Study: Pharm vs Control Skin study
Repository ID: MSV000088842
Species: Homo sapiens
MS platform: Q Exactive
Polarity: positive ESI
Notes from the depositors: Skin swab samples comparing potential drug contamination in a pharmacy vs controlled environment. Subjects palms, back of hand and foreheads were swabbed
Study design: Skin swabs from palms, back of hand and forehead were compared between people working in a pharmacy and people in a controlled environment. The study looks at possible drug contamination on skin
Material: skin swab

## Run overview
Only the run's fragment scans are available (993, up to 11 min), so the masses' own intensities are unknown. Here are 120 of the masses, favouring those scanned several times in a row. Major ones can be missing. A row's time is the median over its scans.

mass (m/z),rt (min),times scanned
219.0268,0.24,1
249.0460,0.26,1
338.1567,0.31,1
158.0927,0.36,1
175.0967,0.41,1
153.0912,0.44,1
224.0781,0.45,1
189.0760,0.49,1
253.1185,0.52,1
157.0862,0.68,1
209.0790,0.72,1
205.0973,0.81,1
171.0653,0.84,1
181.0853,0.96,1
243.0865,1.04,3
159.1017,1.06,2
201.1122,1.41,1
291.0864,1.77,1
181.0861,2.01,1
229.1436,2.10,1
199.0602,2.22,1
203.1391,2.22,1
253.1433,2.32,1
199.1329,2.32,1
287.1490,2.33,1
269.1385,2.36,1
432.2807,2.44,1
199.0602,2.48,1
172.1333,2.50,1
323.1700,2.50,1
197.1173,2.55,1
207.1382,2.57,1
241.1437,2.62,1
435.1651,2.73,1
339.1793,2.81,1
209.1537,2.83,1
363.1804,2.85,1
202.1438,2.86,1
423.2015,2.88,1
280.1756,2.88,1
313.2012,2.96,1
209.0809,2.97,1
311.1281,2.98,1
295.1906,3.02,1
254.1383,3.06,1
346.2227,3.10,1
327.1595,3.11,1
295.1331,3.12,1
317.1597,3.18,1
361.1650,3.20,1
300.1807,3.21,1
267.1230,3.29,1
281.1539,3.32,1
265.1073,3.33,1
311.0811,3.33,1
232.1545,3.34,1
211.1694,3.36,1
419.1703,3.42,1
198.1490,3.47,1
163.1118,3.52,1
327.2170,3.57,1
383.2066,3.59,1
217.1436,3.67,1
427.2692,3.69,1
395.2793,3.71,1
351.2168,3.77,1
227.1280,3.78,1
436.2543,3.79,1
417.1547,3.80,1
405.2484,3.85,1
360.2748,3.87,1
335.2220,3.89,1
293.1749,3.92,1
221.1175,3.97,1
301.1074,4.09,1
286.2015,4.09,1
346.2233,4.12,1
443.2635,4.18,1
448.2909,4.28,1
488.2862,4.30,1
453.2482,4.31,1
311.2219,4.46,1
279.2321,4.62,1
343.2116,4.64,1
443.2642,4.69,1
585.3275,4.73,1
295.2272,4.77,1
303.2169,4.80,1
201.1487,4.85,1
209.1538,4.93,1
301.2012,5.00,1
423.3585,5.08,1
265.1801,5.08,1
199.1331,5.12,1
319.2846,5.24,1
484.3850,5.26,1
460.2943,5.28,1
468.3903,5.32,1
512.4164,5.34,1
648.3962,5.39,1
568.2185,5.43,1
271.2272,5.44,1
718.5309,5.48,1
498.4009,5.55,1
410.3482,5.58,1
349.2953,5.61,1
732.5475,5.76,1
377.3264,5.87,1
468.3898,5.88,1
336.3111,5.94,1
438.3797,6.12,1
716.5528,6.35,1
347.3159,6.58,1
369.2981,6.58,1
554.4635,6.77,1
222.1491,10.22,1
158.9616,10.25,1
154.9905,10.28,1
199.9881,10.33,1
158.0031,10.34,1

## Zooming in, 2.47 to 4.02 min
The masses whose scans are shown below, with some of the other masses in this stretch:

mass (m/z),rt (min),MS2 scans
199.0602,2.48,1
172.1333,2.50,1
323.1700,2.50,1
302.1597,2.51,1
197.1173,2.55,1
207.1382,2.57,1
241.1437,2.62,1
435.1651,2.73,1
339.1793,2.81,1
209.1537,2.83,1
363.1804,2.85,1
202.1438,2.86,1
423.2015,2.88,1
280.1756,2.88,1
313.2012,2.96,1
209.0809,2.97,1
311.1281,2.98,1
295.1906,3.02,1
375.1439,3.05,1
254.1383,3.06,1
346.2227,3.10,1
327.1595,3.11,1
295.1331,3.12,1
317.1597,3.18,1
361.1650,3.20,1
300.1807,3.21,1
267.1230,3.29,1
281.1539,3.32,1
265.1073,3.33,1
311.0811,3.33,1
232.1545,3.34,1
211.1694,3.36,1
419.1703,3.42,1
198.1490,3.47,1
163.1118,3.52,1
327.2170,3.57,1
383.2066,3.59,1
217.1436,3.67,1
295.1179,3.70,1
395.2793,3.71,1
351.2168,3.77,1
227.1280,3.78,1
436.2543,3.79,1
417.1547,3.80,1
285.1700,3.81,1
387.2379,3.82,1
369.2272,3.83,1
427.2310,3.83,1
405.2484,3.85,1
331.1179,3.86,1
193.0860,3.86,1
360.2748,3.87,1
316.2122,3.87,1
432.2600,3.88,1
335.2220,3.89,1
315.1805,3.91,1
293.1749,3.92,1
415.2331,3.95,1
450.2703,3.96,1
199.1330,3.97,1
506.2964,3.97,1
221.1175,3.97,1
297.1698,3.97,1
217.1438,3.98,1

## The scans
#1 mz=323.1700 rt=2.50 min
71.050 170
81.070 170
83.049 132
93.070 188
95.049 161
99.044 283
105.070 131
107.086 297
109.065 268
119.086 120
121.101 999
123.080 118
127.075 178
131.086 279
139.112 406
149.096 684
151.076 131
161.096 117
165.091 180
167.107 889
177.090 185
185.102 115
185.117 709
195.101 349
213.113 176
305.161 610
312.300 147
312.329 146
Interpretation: Ion C14H27O8+, likely [M+H]+ of C14H26O8; structure open. Confidence 0.84.
Peak formulas, by exact mass:
213.113: C11H17O4+
195.101: C11H15O3+
185.117: C10H17O3+
177.090: C11H13O2+
167.107: C10H15O2+
165.091: C10H13O2+
161.096: C11H13O+
151.076: C9H11O2+
149.096: C10H13O+
139.112: C9H15O+
131.086: C10H11+
127.075: C7H11O2+
121.101: C9H13+
119.086: C9H11+
109.065: C7H9O+
107.086: C8H11+
105.070: C8H9+
99.044: C5H7O2+
95.049: C6H7O+
93.070: C7H9+
83.049: C5H7O+
81.070: C6H9+
71.050: C4H7O+

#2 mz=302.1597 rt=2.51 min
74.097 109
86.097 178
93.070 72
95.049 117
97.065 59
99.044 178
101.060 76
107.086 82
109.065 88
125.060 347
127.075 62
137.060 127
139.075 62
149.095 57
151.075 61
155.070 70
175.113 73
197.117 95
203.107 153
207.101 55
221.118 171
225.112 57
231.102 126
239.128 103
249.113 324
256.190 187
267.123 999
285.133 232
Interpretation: Ion formula C14H24NO6+; adduct and structure open. Confidence 1.00.
Peak formulas, by exact mass:
285.133: C14H21O6+
267.123: C14H19O5+
249.113: C14H17O4+
239.128: C13H19O4+
231.102: C14H15O3+
225.112: C12H17O4+
221.118: C13H17O3+
207.101: C12H15O3+
203.107: C13H15O2+
197.117: C11H17O3+
175.113: C12H15O+
155.070: C8H11O3+
151.075: C9H11O2+
139.075: C8H11O2+
137.060: C8H9O2+
127.075: C7H11O2+
125.060: C7H9O2+
109.065: C7H9O+
107.086: C8H11+
101.060: C5H9O2+
99.044: C5H7O2+
97.065: C6H9O+
95.049: C6H7O+
93.070: C7H9+

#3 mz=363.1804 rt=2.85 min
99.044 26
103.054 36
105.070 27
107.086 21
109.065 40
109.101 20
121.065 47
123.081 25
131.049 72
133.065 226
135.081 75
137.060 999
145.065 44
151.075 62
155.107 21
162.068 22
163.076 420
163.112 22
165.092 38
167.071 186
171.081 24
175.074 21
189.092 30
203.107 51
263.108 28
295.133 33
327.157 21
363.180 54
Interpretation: Ion formula C20H27O6+; adduct and structure open. Confidence 1.00.
Peak formulas, by exact mass:
363.180: precursor
203.107: C13H15O2+
167.071: C9H11O3+
163.076: C10H11O2+
151.075: C9H11O2+
145.065: C10H9O+
137.060: C8H9O2+
135.081: C9H11O+
133.065: C9H9O+
131.049: C9H7O+
121.065: C8H9O+
109.065: C7H9O+

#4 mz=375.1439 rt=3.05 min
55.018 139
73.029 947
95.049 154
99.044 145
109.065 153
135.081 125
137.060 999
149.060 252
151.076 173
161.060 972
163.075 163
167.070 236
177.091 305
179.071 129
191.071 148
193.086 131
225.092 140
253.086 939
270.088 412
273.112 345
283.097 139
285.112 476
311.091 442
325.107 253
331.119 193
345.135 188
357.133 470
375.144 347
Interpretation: Ion formula C20H23O7+; adduct and structure open. Confidence 0.99.
Peak formulas, by exact mass:
375.144: precursor
357.133: C20H21O6+
331.119: C18H19O6+
325.107: C19H17O5+
311.091: C18H15O5+
285.112: C17H17O4+
283.097: C17H15O4+
273.112: C16H17O4+
270.088: C16H14O4+•
253.086: C16H13O3+
225.092: C15H13O2+
193.086: C11H13O3+
191.071: C11H11O3+
179.071: C10H11O3+
177.091: C11H13O2+
167.070: C9H11O3+
163.075: C10H11O2+
161.060: C10H9O2+
151.076: C9H11O2+
149.060: C9H9O2+
137.060: C8H9O2+
135.081: C9H11O+
109.065: C7H9O+
99.044: C5H7O2+
95.049: C6H7O+
73.029: C3H5O2+
55.018: C3H3O+

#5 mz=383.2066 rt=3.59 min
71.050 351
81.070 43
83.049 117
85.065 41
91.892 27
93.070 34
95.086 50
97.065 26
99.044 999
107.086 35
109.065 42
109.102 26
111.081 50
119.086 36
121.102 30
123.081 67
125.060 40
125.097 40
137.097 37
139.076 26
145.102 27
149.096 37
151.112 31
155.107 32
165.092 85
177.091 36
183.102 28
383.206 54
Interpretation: C20H31O7+ fits the precursor's mass; [M+H]+ of C20H30O7. Structure not assigned.
Peak formulas, by exact mass:
383.206: precursor
165.092: C10H13O2+
111.081: C7H11O+
109.065: C7H9O+
99.044: C5H7O2+
95.086: C7H11+
85.065: C5H9O+
83.049: C5H7O+
81.070: C6H9+
71.050: C4H7O+

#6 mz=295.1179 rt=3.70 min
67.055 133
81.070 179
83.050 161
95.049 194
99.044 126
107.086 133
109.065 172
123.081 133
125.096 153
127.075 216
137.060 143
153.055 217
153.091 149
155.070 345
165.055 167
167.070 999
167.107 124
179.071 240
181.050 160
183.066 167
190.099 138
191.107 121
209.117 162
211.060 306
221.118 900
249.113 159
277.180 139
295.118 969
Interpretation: Best ion formula, uncertain: C15H19O6+. Confidence 0.79.
Ranked candidates for C15H18O6 [M+H]+:
0.11 Tutin, C=C(C)C1C2OC(=O)C1C1(O)C3OC3C3(CO3)C1(C)C2O
0.04 Corianin, C=C(C)C1C2OC(=O)C1C1(O)C3OC3C3(O)COC2C31C
0.85 not listed
Peak formulas, by exact mass:
295.118: precursor
249.113: C14H17O4+
221.118: C13H17O3+
211.060: C10H11O5+
209.117: C12H17O3+
191.107: C12H15O2+
190.099: C12H14O2+•
183.066: C9H11O4+
181.050: C9H9O4+
179.071: C10H11O3+
167.107: C10H15O2+
167.070: C9H11O3+
165.055: C9H9O3+
155.070: C8H11O3+
153.091: C9H13O2+
153.055: C8H9O3+
137.060: C8H9O2+
127.075: C7H11O2+
125.096: C8H13O+
109.065: C7H9O+
107.086: C8H11+
99.044: C5H7O2+
95.049: C6H7O+
83.050: C5H7O+
81.070: C6H9+
67.055: C5H7+

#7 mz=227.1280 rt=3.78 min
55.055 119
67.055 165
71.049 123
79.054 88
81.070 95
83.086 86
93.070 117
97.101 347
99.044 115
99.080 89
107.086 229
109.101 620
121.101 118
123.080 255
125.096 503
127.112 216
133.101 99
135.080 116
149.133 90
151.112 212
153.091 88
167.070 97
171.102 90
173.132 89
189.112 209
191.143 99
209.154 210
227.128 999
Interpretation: Ion formula C12H19O4+; adduct and structure open. Confidence 1.00.
Peak formulas, by exact mass:
227.128: precursor
189.112: C9H17O4+
171.102: C9H15O3+
167.070: C9H11O3+
153.091: C9H13O2+
151.112: C10H15O+
149.133: C11H17+
135.080: C9H11O+
133.101: C10H13+
127.112: C8H15O+
125.096: C8H13O+
121.101: C9H13+
109.101: C8H13+
107.086: C8H11+
99.080: C6H11O+
99.044: C5H7O2+
97.101: C7H13+
93.070: C7H9+
83.086: C6H11+
81.070: C6H9+
79.054: C6H7+
71.049: C4H7O+
67.055: C5H7+
55.055: C4H7+

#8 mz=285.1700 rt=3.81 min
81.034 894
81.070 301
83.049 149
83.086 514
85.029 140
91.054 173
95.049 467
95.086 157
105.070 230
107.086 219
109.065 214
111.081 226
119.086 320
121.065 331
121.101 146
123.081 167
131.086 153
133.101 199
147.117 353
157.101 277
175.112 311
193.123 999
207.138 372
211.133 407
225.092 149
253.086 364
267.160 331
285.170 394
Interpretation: Ion C15H25O5+, likely [M+H]+ of C15H24O5; structure open. Confidence 0.71.
Ranked candidates for C15H24O5 [M+H]+:
0.11 O=C(CCCCCCCc1ccco1)OCC(O)CO (in silico)
0.10 CCC=CCC1C(=O)CCC1CC(=O)OCC(O)CO
0.79 not listed
Peak formulas, by exact mass:
285.170: precursor
267.160: C15H23O4+
211.133: C12H19O3+
207.138: C13H19O2+
193.123: C12H17O2+
175.112: C12H15O+
157.101: C12H13+
147.117: C11H15+
133.101: C10H13+
131.086: C10H11+
121.101: C9H13+
121.065: C8H9O+
119.086: C9H11+
111.081: C7H11O+
109.065: C7H9O+
107.086: C8H11+
105.070: C8H9+
95.086: C7H11+
95.049: C6H7O+
91.054: C7H7+
85.029: C4H5O2+
83.086: C6H11+
83.049: C5H7O+
81.070: C6H9+
81.034: C5H5O+

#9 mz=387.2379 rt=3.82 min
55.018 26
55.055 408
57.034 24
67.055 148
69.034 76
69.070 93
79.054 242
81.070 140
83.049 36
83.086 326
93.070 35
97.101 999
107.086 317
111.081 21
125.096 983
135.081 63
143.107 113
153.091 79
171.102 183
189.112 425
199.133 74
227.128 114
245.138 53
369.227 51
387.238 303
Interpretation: Ion formula C20H35O7+; adduct and structure open. Confidence 1.00.
Peak formulas, by exact mass:
387.238: precursor
369.227: C20H33O6+
245.138: C12H21O5+
227.128: C12H19O4+
199.133: C11H19O3+
189.112: C9H17O4+
171.102: C9H15O3+
153.091: C9H13O2+
143.107: C8H15O2+
135.081: C9H11O+
125.096: C8H13O+
107.086: C8H11+
97.101: C7H13+
83.086: C6H11+
81.070: C6H9+
79.054: C6H7+
69.070: C5H9+
69.034: C4H5O+
67.055: C5H7+
55.055: C4H7+

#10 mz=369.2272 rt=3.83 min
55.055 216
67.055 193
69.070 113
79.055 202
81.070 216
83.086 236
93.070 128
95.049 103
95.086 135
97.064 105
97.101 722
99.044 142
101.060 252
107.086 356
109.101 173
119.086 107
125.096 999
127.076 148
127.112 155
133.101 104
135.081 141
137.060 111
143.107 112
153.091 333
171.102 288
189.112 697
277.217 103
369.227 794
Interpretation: Ion formula C20H33O6+; adduct and structure open. Confidence 1.00.
Peak formulas, by exact mass:
369.227: precursor
277.217: C18H29O2+
189.112: C9H17O4+
171.102: C9H15O3+
153.091: C9H13O2+
143.107: C8H15O2+
137.060: C8H9O2+
135.081: C9H11O+
133.101: C10H13+
127.112: C8H15O+
127.076: C7H11O2+
125.096: C8H13O+
119.086: C9H11+
109.101: C8H13+
107.086: C8H11+
101.060: C5H9O2+
99.044: C5H7O2+
97.101: C7H13+
97.064: C6H9O+
95.086: C7H11+
95.049: C6H7O+
93.070: C7H9+
83.086: C6H11+
81.070: C6H9+
79.055: C6H7+
69.070: C5H9+
67.055: C5H7+
55.055: C4H7+

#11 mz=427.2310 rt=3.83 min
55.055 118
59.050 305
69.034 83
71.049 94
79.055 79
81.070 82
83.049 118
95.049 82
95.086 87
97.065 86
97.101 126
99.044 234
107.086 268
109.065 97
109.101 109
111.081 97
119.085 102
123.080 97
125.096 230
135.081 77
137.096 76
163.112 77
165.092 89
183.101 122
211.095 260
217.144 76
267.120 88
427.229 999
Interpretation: Ion C20H36NaO8+, likely [M+Na]+ of C20H36O8; structure open. Confidence 0.92.
Peak formulas, by exact mass:
427.229: precursor
267.120: C12H20NaO5+
217.144: C11H21O4+
211.095: C9H16NaO4+
183.101: C10H15O3+
165.092: C10H13O2+
163.112: C11H15O+
137.096: C9H13O+
135.081: C9H11O+
125.096: C8H13O+
119.085: C9H11+
111.081: C7H11O+
109.101: C8H13+
109.065: C7H9O+
107.086: C8H11+
99.044: C5H7O2+
97.101: C7H13+
97.065: C6H9O+
95.086: C7H11+
95.049: C6H7O+
83.049: C5H7O+
81.070: C6H9+
79.055: C6H7+
71.049: C4H7O+
69.034: C4H5O+
59.050: C3H7O+
55.055: C4H7+

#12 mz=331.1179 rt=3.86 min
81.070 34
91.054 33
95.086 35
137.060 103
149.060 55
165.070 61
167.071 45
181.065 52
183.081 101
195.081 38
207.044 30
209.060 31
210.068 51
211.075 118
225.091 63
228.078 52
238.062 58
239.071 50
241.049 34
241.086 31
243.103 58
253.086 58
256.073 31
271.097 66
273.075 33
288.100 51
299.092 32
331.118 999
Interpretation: Ion C18H19O6+, likely [M+H]+ of C18H18O6; structure open. Confidence 0.74.
Peak formulas, by exact mass:
331.118: precursor
299.092: C17H15O5+
288.100: C16H16O5+•
273.075: C15H13O5+
271.097: C16H15O4+
256.073: C15H12O4+•
253.086: C16H13O3+
243.103: C15H15O3+
241.086: C15H13O3+
241.049: C14H9O4+
239.071: C15H11O3+
238.062: C15H10O3+•
228.078: C14H12O3+•
225.091: C15H13O2+
211.075: C14H11O2+
210.068: C14H10O2+•
209.060: C14H9O2+
195.081: C14H11O+
183.081: C13H11O+
181.065: C13H9O+
167.071: C9H11O3+
165.070: C13H9+
149.060: C9H9O2+
137.060: C8H9O2+
95.086: C7H11+
91.054: C7H7+
81.070: C6H9+

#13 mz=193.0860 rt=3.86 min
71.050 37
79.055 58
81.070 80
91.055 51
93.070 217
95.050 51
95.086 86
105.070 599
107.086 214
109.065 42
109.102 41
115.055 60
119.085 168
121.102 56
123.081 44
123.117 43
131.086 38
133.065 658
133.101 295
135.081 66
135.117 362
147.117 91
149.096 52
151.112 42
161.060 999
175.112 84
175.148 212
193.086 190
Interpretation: Ion formula C11H13O3+; adduct and structure open. Confidence 1.00.
Peak formulas, by exact mass:
193.086: precursor
161.060: C10H9O2+
149.096: C10H13O+
135.081: C9H11O+
133.065: C9H9O+
121.102: C9H13+
119.085: C9H11+
115.055: C9H7+
109.102: C8H13+
109.065: C7H9O+
107.086: C8H11+
105.070: C8H9+
95.086: C7H11+
95.050: C6H7O+
93.070: C7H9+
91.055: C7H7+
81.070: C6H9+
79.055: C6H7+

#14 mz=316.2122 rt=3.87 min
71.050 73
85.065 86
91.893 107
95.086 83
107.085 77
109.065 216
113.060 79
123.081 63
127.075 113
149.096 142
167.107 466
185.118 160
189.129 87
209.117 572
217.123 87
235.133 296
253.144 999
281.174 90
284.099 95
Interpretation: Ion C16H30NO5+, likely [M+NH4]+ of C16H26O5; structure open. Confidence 0.92.
Peak formulas, by exact mass:
281.174: C16H25O4+
253.144: C14H21O4+
235.133: C14H19O3+
217.123: C14H17O2+
185.118: C10H17O3+
167.107: C10H15O2+
149.096: C10H13O+
127.075: C7H11O2+
113.060: C6H9O2+
109.065: C7H9O+
107.085: C8H11+
95.086: C7H11+
85.065: C5H9O+
71.050: C4H7O+

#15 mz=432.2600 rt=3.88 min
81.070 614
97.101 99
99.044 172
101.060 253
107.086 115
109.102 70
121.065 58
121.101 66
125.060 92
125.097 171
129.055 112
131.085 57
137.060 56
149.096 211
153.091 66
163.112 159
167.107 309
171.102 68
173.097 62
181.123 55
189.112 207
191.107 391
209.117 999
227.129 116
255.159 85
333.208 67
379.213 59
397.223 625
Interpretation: Ion C21H38NO8+, likely [M+NH4]+ of C21H34O8; structure open. Confidence 0.98.
Peak formulas, by exact mass:
397.223: C21H33O7+
379.213: C21H31O6+
255.159: C14H23O4+
227.129: C12H19O4+
209.117: C12H17O3+
191.107: C12H15O2+
189.112: C9H17O4+
181.123: C11H17O2+
173.097: C12H13O+
171.102: C9H15O3+
167.107: C10H15O2+
163.112: C11H15O+
153.091: C9H13O2+
149.096: C10H13O+
137.060: C8H9O2+
131.085: C10H11+
129.055: C6H9O3+
125.097: C8H13O+
125.060: C7H9O2+
121.101: C9H13+
121.065: C8H9O+
109.102: C8H13+
107.086: C8H11+
101.060: C5H9O2+
99.044: C5H7O2+
97.101: C7H13+
81.070: C6H9+

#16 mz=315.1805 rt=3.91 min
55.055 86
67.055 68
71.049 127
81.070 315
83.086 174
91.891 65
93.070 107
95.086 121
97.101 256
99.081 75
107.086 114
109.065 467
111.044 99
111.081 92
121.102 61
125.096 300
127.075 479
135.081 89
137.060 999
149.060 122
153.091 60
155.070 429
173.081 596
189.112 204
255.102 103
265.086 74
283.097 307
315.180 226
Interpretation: Ion formula C16H27O6+; adduct and structure open. Confidence 0.93.
Peak formulas, by exact mass:
315.180: precursor
189.112: C9H17O4+
173.081: C8H13O4+
155.070: C8H11O3+
153.091: C9H13O2+
149.060: C9H9O2+
137.060: C8H9O2+
135.081: C9H11O+
127.075: C7H11O2+
125.096: C8H13O+
121.102: C9H13+
111.081: C7H11O+
111.044: C6H7O2+
109.065: C7H9O+
107.086: C8H11+
99.081: C6H11O+
97.101: C7H13+
95.086: C7H11+
93.070: C7H9+
83.086: C6H11+
81.070: C6H9+
71.049: C4H7O+
67.055: C5H7+
55.055: C4H7+

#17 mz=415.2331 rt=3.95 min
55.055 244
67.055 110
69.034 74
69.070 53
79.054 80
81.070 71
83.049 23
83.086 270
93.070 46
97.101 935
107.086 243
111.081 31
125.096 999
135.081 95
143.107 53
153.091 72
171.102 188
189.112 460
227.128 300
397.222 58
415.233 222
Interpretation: Appears at about the same time as scan 15, and together they fit one molecule, C21H34O8, as [M+NH4]+ there and [M+H]+ here. So this ion is probably C21H35O8+.
Peak formulas, by exact mass:
415.233: precursor
397.222: C21H33O7+
227.128: C12H19O4+
189.112: C9H17O4+
171.102: C9H15O3+
153.091: C9H13O2+
143.107: C8H15O2+
135.081: C9H11O+
125.096: C8H13O+
107.086: C8H11+
97.101: C7H13+
93.070: C7H9+
83.086: C6H11+
81.070: C6H9+
79.054: C6H7+
69.070: C5H9+
69.034: C4H5O+
67.055: C5H7+
55.055: C4H7+

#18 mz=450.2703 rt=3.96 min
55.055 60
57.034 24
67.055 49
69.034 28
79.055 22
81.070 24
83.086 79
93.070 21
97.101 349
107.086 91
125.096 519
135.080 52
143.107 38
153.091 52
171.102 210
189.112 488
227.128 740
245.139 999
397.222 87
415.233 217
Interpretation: Best ion formula, uncertain: C21H40NO9+.
Peak formulas, by exact mass:
415.233: C21H35O8+
397.222: C21H33O7+
245.139: C12H21O5+
227.128: C12H19O4+
189.112: C9H17O4+
171.102: C9H15O3+
153.091: C9H13O2+
135.080: C9H11O+
125.096: C8H13O+
107.086: C8H11+
97.101: C7H13+
83.086: C6H11+
67.055: C5H7+
55.055: C4H7+

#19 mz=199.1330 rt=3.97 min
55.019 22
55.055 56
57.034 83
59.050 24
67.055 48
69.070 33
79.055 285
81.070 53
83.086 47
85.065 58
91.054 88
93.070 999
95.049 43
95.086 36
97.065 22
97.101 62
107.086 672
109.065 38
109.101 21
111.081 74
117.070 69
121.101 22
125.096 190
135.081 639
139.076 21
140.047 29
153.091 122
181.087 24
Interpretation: Ion formula C11H19O3+; adduct and structure open. Confidence 1.00.
Peak formulas, by exact mass:
153.091: C9H13O2+
135.081: C9H11O+
125.096: C8H13O+
117.070: C9H9+
111.081: C7H11O+
107.086: C8H11+
97.101: C7H13+
95.049: C6H7O+
93.070: C7H9+
91.054: C7H7+
85.065: C5H9O+
83.086: C6H11+
81.070: C6H9+
79.055: C6H7+
67.055: C5H7+
57.034: C3H5O+
55.055: C4H7+

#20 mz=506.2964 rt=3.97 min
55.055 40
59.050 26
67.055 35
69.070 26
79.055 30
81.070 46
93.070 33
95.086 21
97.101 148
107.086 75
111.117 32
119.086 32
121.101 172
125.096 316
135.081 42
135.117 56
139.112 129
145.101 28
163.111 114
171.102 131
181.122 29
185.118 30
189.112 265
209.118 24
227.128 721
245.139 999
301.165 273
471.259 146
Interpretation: Ion formula C24H44NO10+; adduct and structure open. Confidence 0.97.
Peak formulas, by exact mass:
471.259: C24H39O9+
301.165: C15H25O6+
245.139: C12H21O5+
227.128: C12H19O4+
189.112: C9H17O4+
171.102: C9H15O3+
163.111: C11H15O+
139.112: C9H15O+
135.117: C10H15+
135.081: C9H11O+
125.096: C8H13O+
121.101: C9H13+
107.086: C8H11+
97.101: C7H13+
81.070: C6H9+

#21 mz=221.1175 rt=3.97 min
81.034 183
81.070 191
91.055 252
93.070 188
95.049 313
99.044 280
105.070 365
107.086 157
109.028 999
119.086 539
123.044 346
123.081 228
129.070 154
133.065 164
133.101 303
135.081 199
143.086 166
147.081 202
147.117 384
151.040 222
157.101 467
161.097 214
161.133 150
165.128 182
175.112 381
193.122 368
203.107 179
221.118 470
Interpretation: Ion formula C13H17O3+; adduct and structure open. Confidence 1.00.
Ranked candidates for C13H18O4 [M+H-H2O]+:
0.37 8-(5-formylfuran-2-yl)octanoic acid, O=Cc1ccc(CCCCCCCC(=O)O)o1
0.63 not listed
Peak formulas, by exact mass:
221.118: precursor
203.107: C13H15O2+
193.122: C12H17O2+
175.112: C12H15O+
165.128: C11H17O+
161.097: C11H13O+
157.101: C12H13+
151.040: C8H7O3+
147.117: C11H15+
147.081: C10H11O+
143.086: C11H11+
135.081: C9H11O+
133.101: C10H13+
133.065: C9H9O+
129.070: C10H9+
123.044: C7H7O2+
119.086: C9H11+
109.028: C6H5O2+
107.086: C8H11+
105.070: C8H9+
99.044: C5H7O2+
95.049: C6H7O+
93.070: C7H9+
91.055: C7H7+
81.070: C6H9+
81.034: C5H5O+

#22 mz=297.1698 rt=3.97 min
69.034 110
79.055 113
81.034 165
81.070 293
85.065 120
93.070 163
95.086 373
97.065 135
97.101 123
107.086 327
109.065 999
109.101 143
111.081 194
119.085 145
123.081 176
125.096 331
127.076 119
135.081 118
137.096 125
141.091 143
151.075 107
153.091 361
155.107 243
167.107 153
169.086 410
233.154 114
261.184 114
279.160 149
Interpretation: Ion formula C16H25O5+; adduct and structure open. Confidence 0.97.
Peak formulas, by exact mass:
279.160: C16H23O4+
233.154: C15H21O2+
169.086: C9H13O3+
167.107: C10H15O2+
155.107: C9H15O2+
153.091: C9H13O2+
151.075: C9H11O2+
141.091: C8H13O2+
137.096: C9H13O+
135.081: C9H11O+
127.076: C7H11O2+
125.096: C8H13O+
119.085: C9H11+
111.081: C7H11O+
109.101: C8H13+
109.065: C7H9O+
107.086: C8H11+
97.101: C7H13+
97.065: C6H9O+
95.086: C7H11+
93.070: C7H9+
85.065: C5H9O+
81.070: C6H9+
81.034: C5H5O+
79.055: C6H7+
69.034: C4H5O+

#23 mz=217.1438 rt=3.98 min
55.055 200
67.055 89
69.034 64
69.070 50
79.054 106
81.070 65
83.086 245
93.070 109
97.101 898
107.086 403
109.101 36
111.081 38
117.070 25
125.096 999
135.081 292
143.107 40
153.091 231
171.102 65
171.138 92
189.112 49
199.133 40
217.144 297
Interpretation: Tentatively azelaic acid monoethyl ester, CCOC(=O)CCCCCCCC(=O)O or a related isomer (C11H20O4, [M+H]+). Confidence 0.51.
Ranked candidates for C11H20O4 [M+H]+:
0.47 azelaic acid monoethyl ester, CCOC(=O)CCCCCCCC(=O)O
0.03 Undecanedioic acid, O=C(O)CCCCCCCCCC(=O)O
0.50 not listed
Peak formulas, by exact mass:
217.144: precursor
199.133: C11H19O3+
189.112: C9H17O4+
171.138: C10H19O2+
171.102: C9H15O3+
153.091: C9H13O2+
143.107: C8H15O2+
135.081: C9H11O+
125.096: C8H13O+
107.086: C8H11+
97.101: C7H13+
93.070: C7H9+
83.086: C6H11+
81.070: C6H9+
79.054: C6H7+
69.070: C5H9+
69.034: C4H5O+
67.055: C5H7+
55.055: C4H7+

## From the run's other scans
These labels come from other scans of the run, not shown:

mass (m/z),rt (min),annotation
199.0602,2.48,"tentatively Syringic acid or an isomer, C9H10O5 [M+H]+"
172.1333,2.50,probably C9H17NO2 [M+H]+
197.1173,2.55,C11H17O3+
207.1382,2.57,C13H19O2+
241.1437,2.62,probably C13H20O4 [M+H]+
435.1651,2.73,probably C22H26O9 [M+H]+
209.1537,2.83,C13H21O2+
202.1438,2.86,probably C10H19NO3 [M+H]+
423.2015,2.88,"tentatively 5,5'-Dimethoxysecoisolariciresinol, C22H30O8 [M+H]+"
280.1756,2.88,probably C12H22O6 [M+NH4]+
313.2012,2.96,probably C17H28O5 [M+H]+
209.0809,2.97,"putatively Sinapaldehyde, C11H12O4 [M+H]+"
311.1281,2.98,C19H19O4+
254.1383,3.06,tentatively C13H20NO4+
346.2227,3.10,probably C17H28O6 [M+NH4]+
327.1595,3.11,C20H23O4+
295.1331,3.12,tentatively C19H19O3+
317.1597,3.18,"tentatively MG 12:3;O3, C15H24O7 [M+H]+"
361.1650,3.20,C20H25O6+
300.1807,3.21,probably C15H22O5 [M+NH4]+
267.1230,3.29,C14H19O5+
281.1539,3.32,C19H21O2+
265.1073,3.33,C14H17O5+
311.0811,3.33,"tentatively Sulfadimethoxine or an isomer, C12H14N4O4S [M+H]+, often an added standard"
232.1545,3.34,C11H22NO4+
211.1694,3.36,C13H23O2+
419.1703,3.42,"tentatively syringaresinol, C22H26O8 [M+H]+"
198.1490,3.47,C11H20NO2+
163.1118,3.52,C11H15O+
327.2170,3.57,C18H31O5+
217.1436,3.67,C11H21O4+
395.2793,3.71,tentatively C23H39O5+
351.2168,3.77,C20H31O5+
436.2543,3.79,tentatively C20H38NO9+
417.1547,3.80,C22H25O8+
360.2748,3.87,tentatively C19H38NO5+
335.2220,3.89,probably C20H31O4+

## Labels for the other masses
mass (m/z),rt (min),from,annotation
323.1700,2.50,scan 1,probably C14H26O8 [M+H]+
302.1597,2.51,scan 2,C14H24NO6+
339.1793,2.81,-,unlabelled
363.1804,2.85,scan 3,C20H27O6+
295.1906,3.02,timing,probably [M+H-H2O]+ of the molecule that gives 313.2012 (C17H28O5)
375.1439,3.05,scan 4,C20H23O7+
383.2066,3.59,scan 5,probably C20H30O7 [M+H]+
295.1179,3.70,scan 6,tentatively C15H19O6+
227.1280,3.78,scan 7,C12H19O4+
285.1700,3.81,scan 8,probably C15H24O5 [M+H]+
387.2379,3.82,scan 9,C20H35O7+
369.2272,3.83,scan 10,C20H33O6+
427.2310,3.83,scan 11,probably C20H36O8 [M+Na]+
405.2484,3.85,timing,probably [M+H]+ of the molecule that gives 427.2310 (C20H36O8)
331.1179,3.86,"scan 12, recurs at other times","probably C18H18O6 [M+H]+ (perhaps background, or a peak's tail)"
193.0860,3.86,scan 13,C11H13O3+
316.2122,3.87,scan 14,probably C16H26O5 [M+NH4]+
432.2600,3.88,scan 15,probably C21H34O8 [M+NH4]+
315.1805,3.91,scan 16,C16H27O6+
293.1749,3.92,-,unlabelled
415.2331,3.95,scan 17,C21H35O8+
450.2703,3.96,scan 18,tentatively C21H40NO9+
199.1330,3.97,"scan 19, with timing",probably [M+H-H2O]+ of the molecule that gives 217.1438 (tentatively azelaic acid monoethyl ester or an isomer)
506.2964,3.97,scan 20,C24H44NO10+
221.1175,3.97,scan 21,C13H17O3+
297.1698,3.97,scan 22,C16H25O5+
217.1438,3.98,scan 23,"tentatively azelaic acid monoethyl ester or an isomer, C11H20O4 [M+H]+"

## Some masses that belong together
- At 2.96 min, 2 masses probably come from one molecule, C17H28O5: 313.2012 [M+H]+ and 295.1906 [M+H-H2O]+.
- At 3.83 min, 2 masses probably come from one molecule, C20H36O8: 427.2310 [M+Na]+ and 405.2484 [M+H]+.
- At 3.98 min, 2 masses probably come from one molecule, tentatively azelaic acid monoethyl ester or an isomer (C11H20O4): 217.1438 [M+H]+ and 199.1330 [M+H-H2O]+.